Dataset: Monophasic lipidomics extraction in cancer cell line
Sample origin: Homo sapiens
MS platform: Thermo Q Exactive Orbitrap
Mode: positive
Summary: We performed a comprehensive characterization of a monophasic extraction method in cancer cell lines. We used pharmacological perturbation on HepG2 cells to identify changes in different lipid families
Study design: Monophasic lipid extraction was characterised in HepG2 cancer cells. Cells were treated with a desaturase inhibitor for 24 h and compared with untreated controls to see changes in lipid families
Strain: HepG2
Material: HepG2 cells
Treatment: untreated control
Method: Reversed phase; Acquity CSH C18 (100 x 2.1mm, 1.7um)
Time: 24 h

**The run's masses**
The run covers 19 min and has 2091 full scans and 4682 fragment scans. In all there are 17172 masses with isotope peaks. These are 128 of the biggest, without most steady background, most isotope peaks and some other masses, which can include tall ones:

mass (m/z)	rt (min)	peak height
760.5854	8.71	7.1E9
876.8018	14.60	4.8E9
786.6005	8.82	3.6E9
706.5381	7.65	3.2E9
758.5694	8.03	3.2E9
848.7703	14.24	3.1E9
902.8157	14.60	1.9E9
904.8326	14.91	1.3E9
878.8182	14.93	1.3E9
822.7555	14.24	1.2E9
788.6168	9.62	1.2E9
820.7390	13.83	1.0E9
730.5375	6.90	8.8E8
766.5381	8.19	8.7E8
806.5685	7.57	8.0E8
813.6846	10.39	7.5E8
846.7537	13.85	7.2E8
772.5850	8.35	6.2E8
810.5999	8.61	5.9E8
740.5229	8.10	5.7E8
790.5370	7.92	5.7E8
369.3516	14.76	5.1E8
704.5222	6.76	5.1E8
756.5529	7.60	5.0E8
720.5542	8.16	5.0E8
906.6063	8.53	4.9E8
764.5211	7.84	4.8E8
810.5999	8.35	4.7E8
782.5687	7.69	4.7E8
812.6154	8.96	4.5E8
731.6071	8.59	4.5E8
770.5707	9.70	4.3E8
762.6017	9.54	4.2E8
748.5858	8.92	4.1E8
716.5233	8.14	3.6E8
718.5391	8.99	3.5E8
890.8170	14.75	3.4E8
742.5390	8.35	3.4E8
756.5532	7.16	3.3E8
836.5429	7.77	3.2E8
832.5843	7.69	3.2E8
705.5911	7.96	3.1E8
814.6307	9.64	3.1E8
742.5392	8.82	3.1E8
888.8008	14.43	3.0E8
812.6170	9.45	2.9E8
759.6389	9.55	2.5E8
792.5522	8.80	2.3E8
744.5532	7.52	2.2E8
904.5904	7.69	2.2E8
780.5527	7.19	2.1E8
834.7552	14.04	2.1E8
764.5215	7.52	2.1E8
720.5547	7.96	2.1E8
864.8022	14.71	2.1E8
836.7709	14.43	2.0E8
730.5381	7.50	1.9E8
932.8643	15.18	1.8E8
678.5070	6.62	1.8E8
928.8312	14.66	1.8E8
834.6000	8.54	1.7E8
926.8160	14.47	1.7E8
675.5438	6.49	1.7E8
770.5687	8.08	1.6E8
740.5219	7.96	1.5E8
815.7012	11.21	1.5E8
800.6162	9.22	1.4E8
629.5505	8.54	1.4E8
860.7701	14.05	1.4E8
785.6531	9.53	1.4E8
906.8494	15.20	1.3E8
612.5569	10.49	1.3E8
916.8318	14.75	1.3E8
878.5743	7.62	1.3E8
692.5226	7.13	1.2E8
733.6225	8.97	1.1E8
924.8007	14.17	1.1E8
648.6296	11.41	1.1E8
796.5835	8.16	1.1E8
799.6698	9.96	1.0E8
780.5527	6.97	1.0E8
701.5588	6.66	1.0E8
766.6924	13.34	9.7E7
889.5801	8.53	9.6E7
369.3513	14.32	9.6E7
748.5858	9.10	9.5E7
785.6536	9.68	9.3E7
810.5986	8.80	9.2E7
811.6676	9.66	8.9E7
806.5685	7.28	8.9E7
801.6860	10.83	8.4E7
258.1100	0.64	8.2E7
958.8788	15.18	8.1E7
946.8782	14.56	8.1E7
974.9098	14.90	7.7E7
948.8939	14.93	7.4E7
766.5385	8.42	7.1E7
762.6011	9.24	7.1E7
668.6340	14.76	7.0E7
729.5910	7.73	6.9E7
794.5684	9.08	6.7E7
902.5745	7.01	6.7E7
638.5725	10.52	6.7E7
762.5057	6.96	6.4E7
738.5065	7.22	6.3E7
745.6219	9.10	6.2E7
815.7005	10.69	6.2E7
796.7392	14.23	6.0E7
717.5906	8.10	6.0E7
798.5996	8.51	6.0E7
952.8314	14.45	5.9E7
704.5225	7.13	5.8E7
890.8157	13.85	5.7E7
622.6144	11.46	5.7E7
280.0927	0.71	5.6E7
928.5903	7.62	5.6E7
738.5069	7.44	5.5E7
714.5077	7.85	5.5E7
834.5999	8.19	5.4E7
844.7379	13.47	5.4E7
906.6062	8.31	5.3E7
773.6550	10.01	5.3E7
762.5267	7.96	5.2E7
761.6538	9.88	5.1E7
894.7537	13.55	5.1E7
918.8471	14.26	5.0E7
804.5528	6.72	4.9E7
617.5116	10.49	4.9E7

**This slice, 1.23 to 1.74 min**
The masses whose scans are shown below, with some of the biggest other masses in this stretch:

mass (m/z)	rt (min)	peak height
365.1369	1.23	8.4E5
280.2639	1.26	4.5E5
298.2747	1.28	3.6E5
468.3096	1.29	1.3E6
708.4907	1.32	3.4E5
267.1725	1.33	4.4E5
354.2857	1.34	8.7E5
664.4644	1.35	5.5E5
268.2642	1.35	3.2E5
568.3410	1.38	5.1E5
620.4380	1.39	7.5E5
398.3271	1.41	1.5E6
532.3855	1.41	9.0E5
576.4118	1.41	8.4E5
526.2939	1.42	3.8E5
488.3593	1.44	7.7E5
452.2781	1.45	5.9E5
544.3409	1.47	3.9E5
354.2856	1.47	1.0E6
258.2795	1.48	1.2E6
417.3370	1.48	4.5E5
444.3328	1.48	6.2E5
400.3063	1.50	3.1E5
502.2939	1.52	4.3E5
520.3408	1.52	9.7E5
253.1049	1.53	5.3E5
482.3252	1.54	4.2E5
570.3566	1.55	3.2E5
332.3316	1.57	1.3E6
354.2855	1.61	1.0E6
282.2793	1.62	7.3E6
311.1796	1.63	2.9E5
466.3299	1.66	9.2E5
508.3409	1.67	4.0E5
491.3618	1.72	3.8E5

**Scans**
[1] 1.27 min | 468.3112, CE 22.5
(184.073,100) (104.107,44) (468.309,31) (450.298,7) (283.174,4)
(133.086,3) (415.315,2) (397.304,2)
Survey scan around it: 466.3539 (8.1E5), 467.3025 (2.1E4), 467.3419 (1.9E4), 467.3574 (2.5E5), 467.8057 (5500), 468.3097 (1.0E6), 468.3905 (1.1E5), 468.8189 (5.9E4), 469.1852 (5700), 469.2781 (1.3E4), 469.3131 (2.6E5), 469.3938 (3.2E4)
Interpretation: LPC 14:0, C22H46NO7P, [M+H]+; lysophosphatidylcholine by its class-specific fragments. Branching and the place of the chain on the backbone are not determined.
Peaks:
  104.107 C5H14NO+
  184.073 C5H15NO4P+
  450.298 C22H45NO6P+ (H2O lost)
  468.309 C22H47NO7P+ precursor

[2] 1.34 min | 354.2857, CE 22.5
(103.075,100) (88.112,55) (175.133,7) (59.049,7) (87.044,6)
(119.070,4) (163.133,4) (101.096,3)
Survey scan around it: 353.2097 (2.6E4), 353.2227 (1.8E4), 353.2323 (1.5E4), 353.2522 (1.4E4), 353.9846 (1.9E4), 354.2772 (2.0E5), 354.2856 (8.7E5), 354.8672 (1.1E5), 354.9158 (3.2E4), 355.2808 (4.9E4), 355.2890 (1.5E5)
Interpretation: Composition C17H40NO6+; not identified further. This scan alone may not settle the call.
Peaks:
  59.049 C3H7O+
  87.044 C4H7O2+
  103.075 C5H11O2+
  175.133 C9H19O3+

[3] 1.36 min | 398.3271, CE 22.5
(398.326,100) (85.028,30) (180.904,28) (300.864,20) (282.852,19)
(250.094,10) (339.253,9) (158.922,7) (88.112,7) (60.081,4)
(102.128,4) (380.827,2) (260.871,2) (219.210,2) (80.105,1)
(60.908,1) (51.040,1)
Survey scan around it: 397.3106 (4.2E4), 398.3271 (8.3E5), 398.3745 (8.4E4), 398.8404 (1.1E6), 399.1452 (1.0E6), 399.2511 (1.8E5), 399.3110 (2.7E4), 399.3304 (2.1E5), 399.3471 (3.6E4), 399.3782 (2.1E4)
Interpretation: Ion formula probably C23H44NO4+. The spectrum may be mixed.

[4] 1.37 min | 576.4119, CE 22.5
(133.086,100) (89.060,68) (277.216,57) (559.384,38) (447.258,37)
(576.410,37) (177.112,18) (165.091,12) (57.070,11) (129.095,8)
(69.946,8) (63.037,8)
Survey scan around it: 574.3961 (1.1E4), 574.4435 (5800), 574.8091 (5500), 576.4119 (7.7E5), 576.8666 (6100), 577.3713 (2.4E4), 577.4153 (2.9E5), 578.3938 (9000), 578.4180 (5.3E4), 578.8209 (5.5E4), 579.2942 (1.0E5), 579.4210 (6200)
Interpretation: [M+NH4]+ of C30H54O9, probably Anapoe-X-114, CC(C)(C)CC(C)(C)c1ccc(OCCOCCOCCOCCOCCOCCOCCOCCO)cc1. Likely class: Benzene and substituted derivatives.
Peaks:
  57.070 C4H9+ (piece *C(C)(C)C)
  89.060 C4H9O2+ (piece *CCOCCO)
  133.086 C6H13O3+ (piece *CCOCCOCCO)
  165.091 C10H13O2+
  177.112 C8H17O4+ (piece *CCOCCOCCOCCO)
  277.216 C18H29O2+ (piece *CCOCCOc1ccc(C(C)(C)CC(C)(C)C)cc1)
  447.258 C22H39O9+ (piece *c1ccc(OCCOCCOCCOCCOCCOCCOCCOCCO)cc1)
  559.384 C30H55O9+ (NH3 lost)
  576.410 C30H58NO9+ precursor
Possible structures for C30H54O9 [M+NH4]+ (probability):
  Anapoe-X-114, CC(C)(C)CC(C)(C)c1ccc(OCCOCCOCCOCCOCCOCCOCCOCCO)cc1, p=0.72
  CCCCCCCCc1ccc(OCCOCCOCCOCCOCCOCCOCCOCCO)cc1, p=0.05
  none of these, p=0.23

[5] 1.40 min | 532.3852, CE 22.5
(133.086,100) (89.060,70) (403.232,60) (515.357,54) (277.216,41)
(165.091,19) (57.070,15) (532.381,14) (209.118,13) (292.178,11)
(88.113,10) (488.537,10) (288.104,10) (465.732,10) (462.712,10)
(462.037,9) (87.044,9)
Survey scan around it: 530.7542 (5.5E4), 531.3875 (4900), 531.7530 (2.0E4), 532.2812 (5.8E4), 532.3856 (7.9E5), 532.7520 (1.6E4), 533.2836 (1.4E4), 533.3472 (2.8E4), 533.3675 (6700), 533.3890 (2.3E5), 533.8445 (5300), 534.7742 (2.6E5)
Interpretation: [M+NH4]+ of C28H50O8, probably CC(C)(C)CC(C)(C)c1ccc(OCCOCCOCCOCCOCCOCCOCCO)cc1. Likely class: Benzene and substituted derivatives.
Peaks:
  57.070 C4H9+ (piece *C(C)(C)C)
  87.044 C4H7O2+
  165.091 C10H13O2+
  209.118 C12H17O3+
  277.216 C18H29O2+ (piece *CCOCCOc1ccc(C(C)(C)CC(C)(C)C)cc1)
  403.232 C20H35O8+ (piece *c1ccc(OCCOCCOCCOCCOCCOCCOCCO)cc1)
  515.357 C28H51O8+ (NH3 lost)
  532.381 C28H54NO8+ precursor
Possible structures for C28H50O8 [M+NH4]+ (probability):
  CC(C)(C)CC(C)(C)c1ccc(OCCOCCOCCOCCOCCOCCOCCO)cc1, p=0.75
  none of these, p=0.25

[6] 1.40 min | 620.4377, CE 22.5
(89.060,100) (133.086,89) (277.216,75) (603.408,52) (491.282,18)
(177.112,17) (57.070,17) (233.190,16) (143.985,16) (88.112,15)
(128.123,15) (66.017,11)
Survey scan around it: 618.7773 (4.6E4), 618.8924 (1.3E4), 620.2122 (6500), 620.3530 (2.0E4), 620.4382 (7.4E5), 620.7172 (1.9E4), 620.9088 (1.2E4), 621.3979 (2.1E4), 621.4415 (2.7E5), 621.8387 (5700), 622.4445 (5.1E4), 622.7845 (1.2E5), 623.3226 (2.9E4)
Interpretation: Composition C32H62NO10+; not identified further.
Peaks:
  57.070 C4H9+
  89.060 C4H9O2+
  133.086 C6H13O3+
  177.112 C8H17O4+
  233.190 C16H25O+
  277.216 C18H29O2+
  603.408 C32H59O10+ (NH3 lost)

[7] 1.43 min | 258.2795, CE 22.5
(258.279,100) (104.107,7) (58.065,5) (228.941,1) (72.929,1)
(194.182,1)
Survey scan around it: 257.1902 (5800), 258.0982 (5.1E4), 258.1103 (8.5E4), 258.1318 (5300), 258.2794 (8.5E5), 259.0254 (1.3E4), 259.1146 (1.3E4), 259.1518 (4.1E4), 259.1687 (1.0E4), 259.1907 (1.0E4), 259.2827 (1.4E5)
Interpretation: Composition C16H36NO+; not identified further.
Peaks:
  58.065 C3H8N+
  104.107 C5H14NO+
  258.279 C16H36NO+ precursor

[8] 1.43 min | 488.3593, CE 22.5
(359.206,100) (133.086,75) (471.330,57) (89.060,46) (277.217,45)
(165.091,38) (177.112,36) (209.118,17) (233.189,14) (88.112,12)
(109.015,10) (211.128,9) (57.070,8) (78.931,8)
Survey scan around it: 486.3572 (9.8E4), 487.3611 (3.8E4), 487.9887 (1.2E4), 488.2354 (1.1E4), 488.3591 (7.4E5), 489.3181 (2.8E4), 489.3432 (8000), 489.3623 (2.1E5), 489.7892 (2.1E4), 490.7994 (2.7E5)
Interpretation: Composition C26H50NO7+; not identified further.
Peaks:
  57.070 C4H9+
  165.091 C10H13O2+
  209.118 C12H17O3+
  233.189 C16H25O+
  359.206 C18H31O7+
  471.330 C26H47O7+ (NH3 lost)

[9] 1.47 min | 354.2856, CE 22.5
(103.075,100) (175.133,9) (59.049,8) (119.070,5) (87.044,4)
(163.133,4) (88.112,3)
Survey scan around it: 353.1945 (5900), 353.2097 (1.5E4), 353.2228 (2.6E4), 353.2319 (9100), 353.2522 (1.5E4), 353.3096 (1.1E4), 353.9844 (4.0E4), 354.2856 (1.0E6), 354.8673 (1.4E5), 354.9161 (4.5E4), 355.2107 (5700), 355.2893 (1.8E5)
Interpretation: Ion C17H40NO6+, likely [M+NH4]+ of C17H36O6; structure open.
Peaks:
  59.049 C3H7O+
  87.044 C4H7O2+
  103.075 C5H11O2+
  119.070 C5H11O3+
  163.133 C8H19O3+
  175.133 C9H19O3+
Possible structures for C17H36O6 [M+NH4]+ (probability):
  CCCCOCCOCCOCOCCOCCOCCCC, p=0.28
  none of these, p=0.72

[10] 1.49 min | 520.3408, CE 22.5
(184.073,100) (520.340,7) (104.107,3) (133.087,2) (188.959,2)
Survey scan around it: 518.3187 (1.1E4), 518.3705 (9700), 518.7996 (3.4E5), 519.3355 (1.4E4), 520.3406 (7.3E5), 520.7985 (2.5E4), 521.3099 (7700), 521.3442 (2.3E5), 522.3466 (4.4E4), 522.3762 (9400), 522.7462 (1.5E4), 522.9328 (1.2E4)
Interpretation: Level 3: LPC 18:2 | C26H50NO7P | [M+H]+. The chain is known only by its carbons and double bonds.
Peaks:
  184.073 C5H15NO4P+
  520.340 C26H51NO7P+ precursor

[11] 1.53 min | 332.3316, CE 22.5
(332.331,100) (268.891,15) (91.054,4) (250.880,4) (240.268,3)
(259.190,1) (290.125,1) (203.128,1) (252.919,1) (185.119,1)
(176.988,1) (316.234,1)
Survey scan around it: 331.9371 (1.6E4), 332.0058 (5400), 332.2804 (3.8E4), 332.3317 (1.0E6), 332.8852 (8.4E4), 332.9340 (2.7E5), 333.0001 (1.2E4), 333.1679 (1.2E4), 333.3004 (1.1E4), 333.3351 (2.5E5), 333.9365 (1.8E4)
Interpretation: Ion formula probably C23H42N+.

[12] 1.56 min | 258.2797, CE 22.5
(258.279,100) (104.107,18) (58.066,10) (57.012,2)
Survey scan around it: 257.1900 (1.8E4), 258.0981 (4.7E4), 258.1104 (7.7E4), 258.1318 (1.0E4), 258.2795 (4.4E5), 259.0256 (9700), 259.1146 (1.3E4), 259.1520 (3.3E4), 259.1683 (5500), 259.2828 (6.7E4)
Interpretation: Composition C16H36NO+; not identified further.
Peaks:
  58.066 C3H8N+
  104.107 C5H14NO+
  258.279 C16H36NO+ precursor
Possible structures for C16H35NO [M+H]+ (probability):
  3-(undecan-6-ylamino)pentan-1-ol, CCCCCC(CCCCC)NC(CC)CCO, p=0.07
  CN(C)CCCOC(C)(CC(C)(C)C)C(C)(C)C, p=0.04
  none of these, p=0.89

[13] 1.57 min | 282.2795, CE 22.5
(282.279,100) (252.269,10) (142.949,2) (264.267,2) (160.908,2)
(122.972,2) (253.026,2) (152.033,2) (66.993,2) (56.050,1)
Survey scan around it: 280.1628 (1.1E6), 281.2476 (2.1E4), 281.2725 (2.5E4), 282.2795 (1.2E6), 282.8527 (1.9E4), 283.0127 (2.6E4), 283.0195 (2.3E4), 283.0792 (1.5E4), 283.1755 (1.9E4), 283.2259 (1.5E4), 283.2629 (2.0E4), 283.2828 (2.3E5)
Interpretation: Composition C18H36NO+; not identified further.
Peaks:
  56.050 C3H6N+
  252.269 C17H34N+ (CH2O lost)
  264.267 C18H34N+ (H2O lost)
  282.279 C18H36NO+ precursor

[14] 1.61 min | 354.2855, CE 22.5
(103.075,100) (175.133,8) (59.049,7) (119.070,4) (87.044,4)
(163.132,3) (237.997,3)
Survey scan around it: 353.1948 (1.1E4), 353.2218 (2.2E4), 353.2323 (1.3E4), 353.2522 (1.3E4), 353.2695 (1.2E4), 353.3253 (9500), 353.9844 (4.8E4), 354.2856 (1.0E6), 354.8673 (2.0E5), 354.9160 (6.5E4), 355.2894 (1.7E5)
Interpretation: Ion C17H40NO6+, likely [M+NH4]+ of C17H36O6; structure open. Likely class: Organooxygen compounds.
Peaks:
  59.049 C3H7O+
  87.044 C4H7O2+
  103.075 C5H11O2+
  119.070 C5H11O3+
  175.133 C9H19O3+
Possible structures for C17H36O6 [M+NH4]+ (probability):
  CCCCOCCOCCOCOCCOCCOCCCC, p=0.28
  none of these, p=0.72

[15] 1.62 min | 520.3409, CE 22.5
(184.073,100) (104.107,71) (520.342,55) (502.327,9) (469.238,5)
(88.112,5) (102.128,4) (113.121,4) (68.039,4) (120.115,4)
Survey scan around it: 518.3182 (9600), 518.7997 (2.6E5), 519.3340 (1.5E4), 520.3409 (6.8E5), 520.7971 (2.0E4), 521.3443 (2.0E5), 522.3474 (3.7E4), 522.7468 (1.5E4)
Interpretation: Level 3: LPC 18:2 | C26H50NO7P | [M+H]+.
Peaks:
  88.112 C5H14N+
  102.128 C6H16N+
  104.107 C5H14NO+
  184.073 C5H15NO4P+
  502.327 C26H49NO6P+ (H2O lost)
  520.342 C26H51NO7P+ precursor

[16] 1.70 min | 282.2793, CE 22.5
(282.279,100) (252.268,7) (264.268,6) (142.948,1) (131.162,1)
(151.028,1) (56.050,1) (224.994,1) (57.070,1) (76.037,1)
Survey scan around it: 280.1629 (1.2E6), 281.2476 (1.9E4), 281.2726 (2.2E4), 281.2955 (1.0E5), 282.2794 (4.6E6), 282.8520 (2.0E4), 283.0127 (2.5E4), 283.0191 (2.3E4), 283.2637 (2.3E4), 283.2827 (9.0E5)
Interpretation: Composition C18H36NO+; not identified further.
Peaks:
  56.050 C3H6N+
  57.070 C4H9+
  252.268 C17H34N+ (CH2O lost)
  264.268 C18H34N+ (H2O lost)
  282.279 C18H36NO+ precursor

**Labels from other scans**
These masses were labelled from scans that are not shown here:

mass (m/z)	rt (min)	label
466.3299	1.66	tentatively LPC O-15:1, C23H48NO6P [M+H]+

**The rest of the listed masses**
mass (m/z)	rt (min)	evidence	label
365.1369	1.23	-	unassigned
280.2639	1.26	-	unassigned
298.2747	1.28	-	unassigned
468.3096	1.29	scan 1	LPC 14:0, C22H46NO7P [M+H]+
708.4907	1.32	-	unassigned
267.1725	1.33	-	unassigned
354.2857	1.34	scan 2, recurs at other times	probably C17H40NO6+ (perhaps background, or a peak's tail)
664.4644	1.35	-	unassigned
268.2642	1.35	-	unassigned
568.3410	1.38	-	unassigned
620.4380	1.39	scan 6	C32H62NO10+
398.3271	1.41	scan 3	tentatively C23H44NO4+ (the spectrum may be mixed)
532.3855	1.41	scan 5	likely CC(C)(C)CC(C)(C)c1ccc(OCCOCCOCCOCCOCCOCCOCCO)cc1, C28H50O8 [M+NH4]+, usually a lab contaminant
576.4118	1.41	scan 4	likely Anapoe-X-114, C30H54O9 [M+NH4]+, usually a lab contaminant
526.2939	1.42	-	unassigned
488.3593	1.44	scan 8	C26H50NO7+
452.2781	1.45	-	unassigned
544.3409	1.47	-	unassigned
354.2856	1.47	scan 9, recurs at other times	probably C17H36O6 [M+NH4]+ (perhaps background, or a peak's tail)
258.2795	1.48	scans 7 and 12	C16H36NO+
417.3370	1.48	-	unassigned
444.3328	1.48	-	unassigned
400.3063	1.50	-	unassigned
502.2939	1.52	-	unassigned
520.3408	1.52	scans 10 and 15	LPC 18:2, C26H50NO7P [M+H]+
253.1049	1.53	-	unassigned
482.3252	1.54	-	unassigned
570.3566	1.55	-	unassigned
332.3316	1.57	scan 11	tentatively C23H42N+
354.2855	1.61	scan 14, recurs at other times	probably C17H36O6 [M+NH4]+ (perhaps background, or a peak's tail)
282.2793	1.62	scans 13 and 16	C18H36NO+
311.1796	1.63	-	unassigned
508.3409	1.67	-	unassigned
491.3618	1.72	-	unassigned